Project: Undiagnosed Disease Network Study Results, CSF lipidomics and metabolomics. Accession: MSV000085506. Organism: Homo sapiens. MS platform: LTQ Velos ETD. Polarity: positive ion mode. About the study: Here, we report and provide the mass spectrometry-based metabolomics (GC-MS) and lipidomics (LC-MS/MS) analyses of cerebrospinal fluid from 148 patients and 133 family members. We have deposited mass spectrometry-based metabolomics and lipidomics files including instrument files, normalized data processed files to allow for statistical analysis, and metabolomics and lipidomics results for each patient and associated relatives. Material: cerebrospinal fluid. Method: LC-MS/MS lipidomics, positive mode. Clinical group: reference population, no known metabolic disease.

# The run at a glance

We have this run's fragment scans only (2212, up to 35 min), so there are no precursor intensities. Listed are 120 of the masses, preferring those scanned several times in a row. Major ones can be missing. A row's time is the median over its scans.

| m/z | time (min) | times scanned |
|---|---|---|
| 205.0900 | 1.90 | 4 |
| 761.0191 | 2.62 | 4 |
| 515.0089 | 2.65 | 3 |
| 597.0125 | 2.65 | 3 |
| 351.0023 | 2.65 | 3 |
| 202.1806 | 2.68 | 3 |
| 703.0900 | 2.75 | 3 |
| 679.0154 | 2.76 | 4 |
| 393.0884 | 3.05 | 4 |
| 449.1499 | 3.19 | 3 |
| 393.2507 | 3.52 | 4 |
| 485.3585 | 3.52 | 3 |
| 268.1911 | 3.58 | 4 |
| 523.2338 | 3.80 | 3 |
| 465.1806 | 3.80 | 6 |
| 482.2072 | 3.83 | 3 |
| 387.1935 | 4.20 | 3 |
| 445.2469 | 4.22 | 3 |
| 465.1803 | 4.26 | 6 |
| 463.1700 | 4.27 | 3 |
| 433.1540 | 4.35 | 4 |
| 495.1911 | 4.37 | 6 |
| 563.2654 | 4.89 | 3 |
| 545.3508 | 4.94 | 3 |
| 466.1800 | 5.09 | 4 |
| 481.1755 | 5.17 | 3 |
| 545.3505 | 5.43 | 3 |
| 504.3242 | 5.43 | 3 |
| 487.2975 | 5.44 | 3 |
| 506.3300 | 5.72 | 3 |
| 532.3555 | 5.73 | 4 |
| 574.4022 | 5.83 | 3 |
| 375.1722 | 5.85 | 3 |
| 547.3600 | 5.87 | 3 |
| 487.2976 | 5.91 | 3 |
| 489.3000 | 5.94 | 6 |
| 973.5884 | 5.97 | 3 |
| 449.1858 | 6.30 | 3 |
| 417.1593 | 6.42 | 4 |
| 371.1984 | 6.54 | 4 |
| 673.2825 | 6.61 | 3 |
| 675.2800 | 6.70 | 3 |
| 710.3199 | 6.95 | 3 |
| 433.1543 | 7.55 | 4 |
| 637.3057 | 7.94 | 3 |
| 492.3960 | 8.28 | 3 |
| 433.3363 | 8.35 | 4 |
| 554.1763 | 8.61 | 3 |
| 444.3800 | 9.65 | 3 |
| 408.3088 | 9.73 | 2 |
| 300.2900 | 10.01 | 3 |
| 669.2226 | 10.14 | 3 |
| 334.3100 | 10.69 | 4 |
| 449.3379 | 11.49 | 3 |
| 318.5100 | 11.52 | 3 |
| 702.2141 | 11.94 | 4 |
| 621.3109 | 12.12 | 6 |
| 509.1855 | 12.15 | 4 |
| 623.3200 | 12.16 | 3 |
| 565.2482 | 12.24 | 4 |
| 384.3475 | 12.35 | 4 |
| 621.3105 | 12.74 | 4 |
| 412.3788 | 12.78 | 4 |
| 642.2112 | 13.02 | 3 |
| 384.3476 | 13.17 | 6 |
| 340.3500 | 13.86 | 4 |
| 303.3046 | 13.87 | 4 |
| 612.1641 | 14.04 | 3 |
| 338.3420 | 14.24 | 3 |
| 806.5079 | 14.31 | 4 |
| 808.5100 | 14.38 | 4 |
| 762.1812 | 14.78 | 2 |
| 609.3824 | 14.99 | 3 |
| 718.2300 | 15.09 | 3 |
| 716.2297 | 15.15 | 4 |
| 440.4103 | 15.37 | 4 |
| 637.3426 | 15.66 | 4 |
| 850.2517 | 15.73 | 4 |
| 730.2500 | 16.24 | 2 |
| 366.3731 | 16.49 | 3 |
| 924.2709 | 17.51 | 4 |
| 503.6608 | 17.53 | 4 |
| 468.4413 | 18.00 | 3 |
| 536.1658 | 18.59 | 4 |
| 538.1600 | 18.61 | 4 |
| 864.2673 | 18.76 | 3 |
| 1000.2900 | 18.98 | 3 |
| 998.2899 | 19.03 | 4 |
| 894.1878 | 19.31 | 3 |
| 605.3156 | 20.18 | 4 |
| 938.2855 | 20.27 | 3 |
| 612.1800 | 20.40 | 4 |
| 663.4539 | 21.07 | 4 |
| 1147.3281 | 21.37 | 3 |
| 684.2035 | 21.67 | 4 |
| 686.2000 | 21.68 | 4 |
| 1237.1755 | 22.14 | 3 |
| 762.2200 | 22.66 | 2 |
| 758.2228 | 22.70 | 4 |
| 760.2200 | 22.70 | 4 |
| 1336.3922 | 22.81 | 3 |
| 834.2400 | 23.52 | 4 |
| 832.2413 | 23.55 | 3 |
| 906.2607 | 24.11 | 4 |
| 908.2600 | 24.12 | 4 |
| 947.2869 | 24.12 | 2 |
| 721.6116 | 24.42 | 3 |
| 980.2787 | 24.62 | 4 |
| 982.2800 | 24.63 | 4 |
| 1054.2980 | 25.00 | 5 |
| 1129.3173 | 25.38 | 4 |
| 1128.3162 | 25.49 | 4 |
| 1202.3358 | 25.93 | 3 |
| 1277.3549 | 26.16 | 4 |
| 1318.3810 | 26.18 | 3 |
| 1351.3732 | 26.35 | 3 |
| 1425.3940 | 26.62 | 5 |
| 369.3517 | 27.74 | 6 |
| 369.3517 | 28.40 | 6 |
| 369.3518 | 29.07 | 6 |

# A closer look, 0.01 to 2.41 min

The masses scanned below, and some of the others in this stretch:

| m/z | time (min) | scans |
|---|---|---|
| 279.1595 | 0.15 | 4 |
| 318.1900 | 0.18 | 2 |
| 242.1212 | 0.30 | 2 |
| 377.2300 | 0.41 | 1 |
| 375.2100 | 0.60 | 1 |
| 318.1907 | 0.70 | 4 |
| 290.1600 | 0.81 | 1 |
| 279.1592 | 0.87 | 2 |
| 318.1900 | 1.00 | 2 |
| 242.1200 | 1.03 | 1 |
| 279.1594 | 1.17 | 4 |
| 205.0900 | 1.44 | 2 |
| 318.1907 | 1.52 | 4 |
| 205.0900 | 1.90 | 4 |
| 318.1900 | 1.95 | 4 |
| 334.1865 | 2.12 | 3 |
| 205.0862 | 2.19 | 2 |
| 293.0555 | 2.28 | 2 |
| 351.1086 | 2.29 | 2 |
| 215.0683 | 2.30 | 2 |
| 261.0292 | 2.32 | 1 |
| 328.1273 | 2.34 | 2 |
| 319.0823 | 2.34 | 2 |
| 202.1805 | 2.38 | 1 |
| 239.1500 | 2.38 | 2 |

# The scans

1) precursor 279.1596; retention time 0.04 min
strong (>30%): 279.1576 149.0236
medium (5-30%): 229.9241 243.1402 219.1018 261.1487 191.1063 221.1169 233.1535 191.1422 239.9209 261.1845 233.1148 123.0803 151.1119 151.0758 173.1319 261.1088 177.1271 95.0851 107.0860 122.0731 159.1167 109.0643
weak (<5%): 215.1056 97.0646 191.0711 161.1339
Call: Ion C16H23O4+, likely [M+H]+ of C16H22O4; structure open. Estimated probability 1.00.
Assigned peaks:
- 279.1576 precursor
- 261.1487 C16H21O3+ loss of H2O
- 243.1402 C16H19O2+ loss of 2 H2O
- 233.1535 C15H21O2+ loss of CH2O2
- 221.1169 C13H17O3+ loss of C3H6O
- 219.1018 C13H15O3+ loss of C3H8O
- 215.1056 C14H15O2+
- 191.1422 C13H19O+ loss of C3H4O3
- 191.1063 C12H15O2+ loss of C4H8O2
- 191.0711 C11H11O3+ loss of C5H12O
- 177.1271 C12H17O+
- 173.1319 C13H17+
- 161.1339 C12H17+
- 159.1167 C12H15+
- 151.1119 C10H15O+
- 151.0758 C9H11O2+
- 149.0236 C8H5O3+
- 123.0803 C8H11O+
- 109.0643 C7H9O+
- 107.0860 C8H11+
- 97.0646 C6H9O+
- 95.0851 C7H11+

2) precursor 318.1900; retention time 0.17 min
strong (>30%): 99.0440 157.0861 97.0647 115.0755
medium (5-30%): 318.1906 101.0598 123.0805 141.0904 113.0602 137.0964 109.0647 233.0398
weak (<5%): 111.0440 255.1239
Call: Ion C15H28NO6+, likely [M+NH4]+ of C15H24O6; structure open. Estimated probability 0.93.
Assigned peaks:
- 318.1906 precursor
- 255.1239 C13H19O5+
- 157.0861 C8H13O3+
- 141.0904 C8H13O2+
- 137.0964 C9H13O+
- 123.0805 C8H11O+
- 115.0755 C6H11O2+
- 113.0602 C6H9O2+
- 111.0440 C6H7O2+
- 109.0647 C7H9O+
- 101.0598 C5H9O2+
- 99.0440 C5H7O2+
- 97.0647 C6H9O+

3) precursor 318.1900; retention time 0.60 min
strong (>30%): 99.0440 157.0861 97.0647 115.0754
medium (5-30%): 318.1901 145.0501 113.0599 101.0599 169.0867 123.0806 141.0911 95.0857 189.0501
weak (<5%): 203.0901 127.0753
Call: Ion C15H28NO6+, likely [M+NH4]+ of C15H24O6; structure open. Estimated probability 0.93.
Assigned peaks:
- 318.1901 precursor
- 203.0901 C9H15O5+
- 169.0867 C9H13O3+
- 157.0861 C8H13O3+
- 145.0501 C6H9O4+
- 141.0911 C8H13O2+
- 127.0753 C7H11O2+
- 123.0806 C8H11O+
- 115.0754 C6H11O2+
- 113.0599 C6H9O2+
- 101.0599 C5H9O2+
- 99.0440 C5H7O2+
- 97.0647 C6H9O+
- 95.0857 C7H11+

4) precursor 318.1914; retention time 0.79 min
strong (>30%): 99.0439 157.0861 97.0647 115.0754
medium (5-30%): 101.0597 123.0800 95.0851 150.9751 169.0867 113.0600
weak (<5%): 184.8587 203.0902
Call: Ion C15H28NO6+, likely [M+NH4]+ of C15H24O6; structure open. Estimated probability 0.92.
Assigned peaks:
- 203.0902 C9H15O5+
- 169.0867 C9H13O3+
- 157.0861 C8H13O3+
- 123.0800 C8H11O+
- 115.0754 C6H11O2+
- 113.0600 C6H9O2+
- 101.0597 C5H9O2+
- 99.0439 C5H7O2+
- 97.0647 C6H9O+
- 95.0851 C7H11+

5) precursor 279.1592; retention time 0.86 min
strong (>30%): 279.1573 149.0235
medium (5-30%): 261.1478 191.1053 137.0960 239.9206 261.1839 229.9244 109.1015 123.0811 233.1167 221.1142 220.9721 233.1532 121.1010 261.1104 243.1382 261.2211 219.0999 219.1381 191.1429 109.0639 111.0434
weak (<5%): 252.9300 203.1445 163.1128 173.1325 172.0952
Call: Ion C16H23O4+, likely [M+H]+ of C16H22O4; structure open. Estimated probability 0.90. Likely class: Benzene and substituted derivatives.
Assigned peaks:
- 279.1573 precursor
- 261.1478 C16H21O3+ loss of H2O
- 243.1382 C16H19O2+ loss of 2 H2O
- 233.1532 C15H21O2+ loss of CH2O2
- 233.1167 C14H17O3+ loss of C2H6O
- 219.1381 C14H19O2+ loss of C2H4O2
- 203.1445 C14H19O+ loss of C2H4O3
- 191.1429 C13H19O+ loss of C3H4O3
- 173.1325 C13H17+
- 163.1128 C11H15O+
- 149.0235 C8H5O3+
- 137.0960 C9H13O+
- 123.0811 C8H11O+
- 121.1010 C9H13+
- 111.0434 C6H7O2+
- 109.1015 C8H13+
- 109.0639 C7H9O+

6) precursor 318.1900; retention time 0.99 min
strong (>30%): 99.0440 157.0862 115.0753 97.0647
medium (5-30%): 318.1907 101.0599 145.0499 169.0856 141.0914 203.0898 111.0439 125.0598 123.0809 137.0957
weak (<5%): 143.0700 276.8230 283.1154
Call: Ion C15H28NO6+, likely [M+NH4]+ of C15H24O6; structure open. Estimated probability 0.93.
Assigned peaks:
- 318.1907 precursor
- 169.0856 C9H13O3+
- 157.0862 C8H13O3+
- 145.0499 C6H9O4+
- 143.0700 C7H11O3+
- 141.0914 C8H13O2+
- 137.0957 C9H13O+
- 125.0598 C7H9O2+
- 123.0809 C8H11O+
- 115.0753 C6H11O2+
- 111.0439 C6H7O2+
- 101.0599 C5H9O2+
- 99.0440 C5H7O2+
- 97.0647 C6H9O+

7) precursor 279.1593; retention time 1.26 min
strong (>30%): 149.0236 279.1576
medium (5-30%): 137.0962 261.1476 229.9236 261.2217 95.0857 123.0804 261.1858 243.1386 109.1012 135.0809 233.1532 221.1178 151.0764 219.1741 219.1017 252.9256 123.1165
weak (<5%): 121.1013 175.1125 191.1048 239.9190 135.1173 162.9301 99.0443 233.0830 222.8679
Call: Ion C16H23O4+, likely [M+H]+ of C16H22O4; structure open. Estimated probability 0.96.
Assigned peaks:
- 279.1576 precursor
- 261.1476 C16H21O3+ loss of H2O
- 243.1386 C16H19O2+ loss of 2 H2O
- 233.1532 C15H21O2+ loss of CH2O2
- 221.1178 C13H17O3+ loss of C3H6O
- 219.1017 C13H15O3+ loss of C3H8O
- 175.1125 C12H15O+
- 151.0764 C9H11O2+
- 149.0236 C8H5O3+
- 137.0962 C9H13O+
- 135.1173 C10H15+
- 135.0809 C9H11O+
- 123.1165 C9H15+
- 123.0804 C8H11O+
- 121.1013 C9H13+
- 109.1012 C8H13+
- 99.0443 C5H7O2+
- 95.0857 C7H11+
Structure candidates for C16H22O4 [M+H]+, most likely first:
- 0.16 Dibutyl phthalate, CCCCOC(=O)c1ccccc1C(=O)OCCCC
- 0.84 not listed

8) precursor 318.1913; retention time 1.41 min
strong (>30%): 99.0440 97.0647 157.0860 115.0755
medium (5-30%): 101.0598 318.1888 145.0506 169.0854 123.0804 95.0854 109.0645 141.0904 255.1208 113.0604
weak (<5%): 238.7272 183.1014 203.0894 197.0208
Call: Ion C15H28NO6+, likely [M+NH4]+ of C15H24O6; structure open. Estimated probability 0.92.
Assigned peaks:
- 318.1888 precursor
- 183.1014 C10H15O3+
- 169.0854 C9H13O3+
- 157.0860 C8H13O3+
- 145.0506 C6H9O4+
- 141.0904 C8H13O2+
- 123.0804 C8H11O+
- 115.0755 C6H11O2+
- 113.0604 C6H9O2+
- 109.0645 C7H9O+
- 101.0598 C5H9O2+
- 99.0440 C5H7O2+
- 97.0647 C6H9O+
- 95.0854 C7H11+

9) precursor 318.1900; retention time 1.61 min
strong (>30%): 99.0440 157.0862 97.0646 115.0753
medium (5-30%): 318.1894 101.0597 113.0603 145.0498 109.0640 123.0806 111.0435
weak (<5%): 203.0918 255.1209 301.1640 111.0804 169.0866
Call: Ion C15H28NO6+, likely [M+NH4]+ of C15H24O6; structure open. Estimated probability 0.92.
Assigned peaks:
- 318.1894 precursor
- 301.1640 C15H25O6+ loss of NH3
- 203.0918 C9H15O5+
- 169.0866 C9H13O3+
- 157.0862 C8H13O3+
- 145.0498 C6H9O4+
- 123.0806 C8H11O+
- 115.0753 C6H11O2+
- 113.0603 C6H9O2+
- 111.0804 C7H11O+
- 111.0435 C6H7O2+
- 109.0640 C7H9O+
- 101.0597 C5H9O2+
- 99.0440 C5H7O2+
- 97.0646 C6H9O+

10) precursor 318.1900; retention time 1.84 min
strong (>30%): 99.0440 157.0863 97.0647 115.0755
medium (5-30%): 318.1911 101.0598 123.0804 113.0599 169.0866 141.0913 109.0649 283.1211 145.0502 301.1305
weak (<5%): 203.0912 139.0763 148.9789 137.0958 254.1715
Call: Ion C15H28NO6+, likely [M+NH4]+ of C15H24O6; structure open. Estimated probability 0.92.
Assigned peaks:
- 318.1911 precursor
- 203.0912 C9H15O5+
- 169.0866 C9H13O3+
- 157.0863 C8H13O3+
- 145.0502 C6H9O4+
- 141.0913 C8H13O2+
- 139.0763 C8H11O2+
- 137.0958 C9H13O+
- 123.0804 C8H11O+
- 115.0755 C6H11O2+
- 113.0599 C6H9O2+
- 109.0649 C7H9O+
- 101.0598 C5H9O2+
- 99.0440 C5H7O2+
- 97.0647 C6H9O+

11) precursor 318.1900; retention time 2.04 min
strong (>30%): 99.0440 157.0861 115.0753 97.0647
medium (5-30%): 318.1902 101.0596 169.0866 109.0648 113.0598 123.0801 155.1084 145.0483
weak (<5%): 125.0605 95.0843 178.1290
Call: Ion C15H28NO6+, likely [M+NH4]+ of C15H24O6; structure open. Estimated probability 0.93.
Assigned peaks:
- 318.1902 precursor
- 169.0866 C9H13O3+
- 157.0861 C8H13O3+
- 125.0605 C7H9O2+
- 123.0801 C8H11O+
- 115.0753 C6H11O2+
- 113.0598 C6H9O2+
- 109.0648 C7H9O+
- 101.0596 C5H9O2+
- 99.0440 C5H7O2+
- 97.0647 C6H9O+

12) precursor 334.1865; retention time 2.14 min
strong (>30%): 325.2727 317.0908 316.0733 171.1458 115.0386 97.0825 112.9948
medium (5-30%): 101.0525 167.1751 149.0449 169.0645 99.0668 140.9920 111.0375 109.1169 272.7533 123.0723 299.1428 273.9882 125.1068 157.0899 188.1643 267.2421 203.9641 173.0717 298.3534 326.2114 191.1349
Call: The ion is C15H28NO7+. This scan alone may not settle the call. Much of the strong signal is not assigned to this ion.

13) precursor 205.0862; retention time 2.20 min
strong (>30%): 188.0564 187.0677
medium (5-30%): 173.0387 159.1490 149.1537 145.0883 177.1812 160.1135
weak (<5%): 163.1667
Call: Ion formula probably C12H13O3+. This scan alone may not settle the call. Much of the strong signal is not assigned to this ion.

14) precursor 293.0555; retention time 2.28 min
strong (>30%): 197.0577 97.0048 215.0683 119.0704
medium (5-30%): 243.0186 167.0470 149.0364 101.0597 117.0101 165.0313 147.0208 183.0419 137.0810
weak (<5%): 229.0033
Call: Low-mass fragments fit 119.0704 C5H11O3+. Formula candidates: C7H19O8P2+ 0.09.

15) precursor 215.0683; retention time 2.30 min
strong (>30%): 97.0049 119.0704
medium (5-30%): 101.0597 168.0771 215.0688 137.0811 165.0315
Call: Ion formula probably C6H16O6P+. Estimated probability 0.68. Likely class: Organic phosphonic acids and derivatives.
Assigned peaks:
- 215.0688 precursor
- 165.0315 C5H10O4P+
- 119.0704 C5H11O3+ loss of CH5O3P
- 101.0597 C5H9O2+
- 97.0049 CH6O3P+

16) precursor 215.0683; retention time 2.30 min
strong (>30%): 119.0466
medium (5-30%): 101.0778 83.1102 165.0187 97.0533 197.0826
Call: Ion C11H12NaO3+, likely [M+Na]+ of C11H12O3; structure open. Estimated probability 0.75.
Assigned peaks:
- 119.0466 C6H8NaO+ loss of C5H4O2

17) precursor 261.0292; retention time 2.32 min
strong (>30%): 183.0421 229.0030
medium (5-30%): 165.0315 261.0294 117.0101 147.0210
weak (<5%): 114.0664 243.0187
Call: Reads as metal adduct ion. Estimated probability 0.72.

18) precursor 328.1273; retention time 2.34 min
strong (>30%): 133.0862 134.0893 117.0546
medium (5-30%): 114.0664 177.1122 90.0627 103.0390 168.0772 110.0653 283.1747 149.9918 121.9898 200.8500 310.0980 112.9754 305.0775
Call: Low-mass fragments fit 117.0546 C5H9O3+, 103.0390 C4H7O3+.

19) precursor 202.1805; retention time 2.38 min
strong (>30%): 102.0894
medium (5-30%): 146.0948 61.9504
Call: The ion is C11H24NO2+. Much of the strong signal is not assigned to this ion.

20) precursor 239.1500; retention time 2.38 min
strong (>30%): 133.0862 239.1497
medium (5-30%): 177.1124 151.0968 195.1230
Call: [M+H]+ of C10H22O6: pentaethylene glycol, OCCOCCOCCOCCOCCO. Estimated probability 0.93. Likely class: Organooxygen compounds.
Assigned peaks:
- 239.1497 precursor
- 195.1230 C8H19O5+ loss of C2H4O
- 177.1124 C8H17O4+ from *CCOCCOCCOCCO
- 151.0968 C6H15O4+ from *OCCOCCOCCO
- 133.0862 C6H13O3+ from *CCOCCOCCO
Structure candidates for C10H22O6 [M+H]+, most likely first:
- 0.93 pentaethylene glycol, OCCOCCOCCOCCOCCO
- 0.07 not listed

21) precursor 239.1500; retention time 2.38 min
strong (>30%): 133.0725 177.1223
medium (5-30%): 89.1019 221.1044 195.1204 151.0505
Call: The ion is C10H23O6+. This scan alone may not settle the call. Much of the strong signal is not assigned to this ion.

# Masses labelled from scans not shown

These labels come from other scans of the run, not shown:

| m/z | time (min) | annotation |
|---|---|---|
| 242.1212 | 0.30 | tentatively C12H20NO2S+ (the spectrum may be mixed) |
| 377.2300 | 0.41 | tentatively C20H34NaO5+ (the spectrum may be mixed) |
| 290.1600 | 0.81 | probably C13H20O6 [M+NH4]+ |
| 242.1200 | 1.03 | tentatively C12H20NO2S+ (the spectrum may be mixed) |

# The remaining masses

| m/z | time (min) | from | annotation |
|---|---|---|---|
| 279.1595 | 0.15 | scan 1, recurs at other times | probably C16H22O4 [M+H]+ (perhaps background, or a peak's tail) |
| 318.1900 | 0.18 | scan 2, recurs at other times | probably C15H24O6 [M+NH4]+ (perhaps background, or a peak's tail) |
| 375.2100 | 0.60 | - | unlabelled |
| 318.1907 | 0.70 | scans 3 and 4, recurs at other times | probably C15H24O6 [M+NH4]+ (perhaps background, or a peak's tail) |
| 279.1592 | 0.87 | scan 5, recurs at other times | probably C16H22O4 [M+H]+ (perhaps background, or a peak's tail) |
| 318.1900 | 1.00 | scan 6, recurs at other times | probably C15H24O6 [M+NH4]+ (perhaps background, or a peak's tail) |
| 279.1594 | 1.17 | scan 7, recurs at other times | probably C16H22O4 [M+H]+ (perhaps background, or a peak's tail) |
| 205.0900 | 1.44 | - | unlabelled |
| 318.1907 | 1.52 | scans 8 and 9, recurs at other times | probably C15H24O6 [M+NH4]+ (perhaps background, or a peak's tail) |
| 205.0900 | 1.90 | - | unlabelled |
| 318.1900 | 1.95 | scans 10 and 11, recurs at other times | probably C15H24O6 [M+NH4]+ (perhaps background, or a peak's tail) |
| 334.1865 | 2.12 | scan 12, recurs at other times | probably C15H28NO7+ (the spectrum may be mixed) (perhaps background, or a peak's tail) |
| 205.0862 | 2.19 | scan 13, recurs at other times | tentatively C12H13O3+ (the spectrum may be mixed) (perhaps background, or a peak's tail) |
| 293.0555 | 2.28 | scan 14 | unlabelled |
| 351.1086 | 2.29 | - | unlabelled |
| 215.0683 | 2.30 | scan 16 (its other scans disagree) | probably C11H12O3 [M+Na]+ |
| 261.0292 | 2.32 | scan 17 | probably a metal adduct ion |
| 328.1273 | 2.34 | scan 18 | unlabelled |
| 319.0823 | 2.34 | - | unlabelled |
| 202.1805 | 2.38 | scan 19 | probably C11H24NO2+ (the spectrum may be mixed) |
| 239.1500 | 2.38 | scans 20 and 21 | pentaethylene glycol, C10H22O6 [M+H]+, usually a lab contaminant |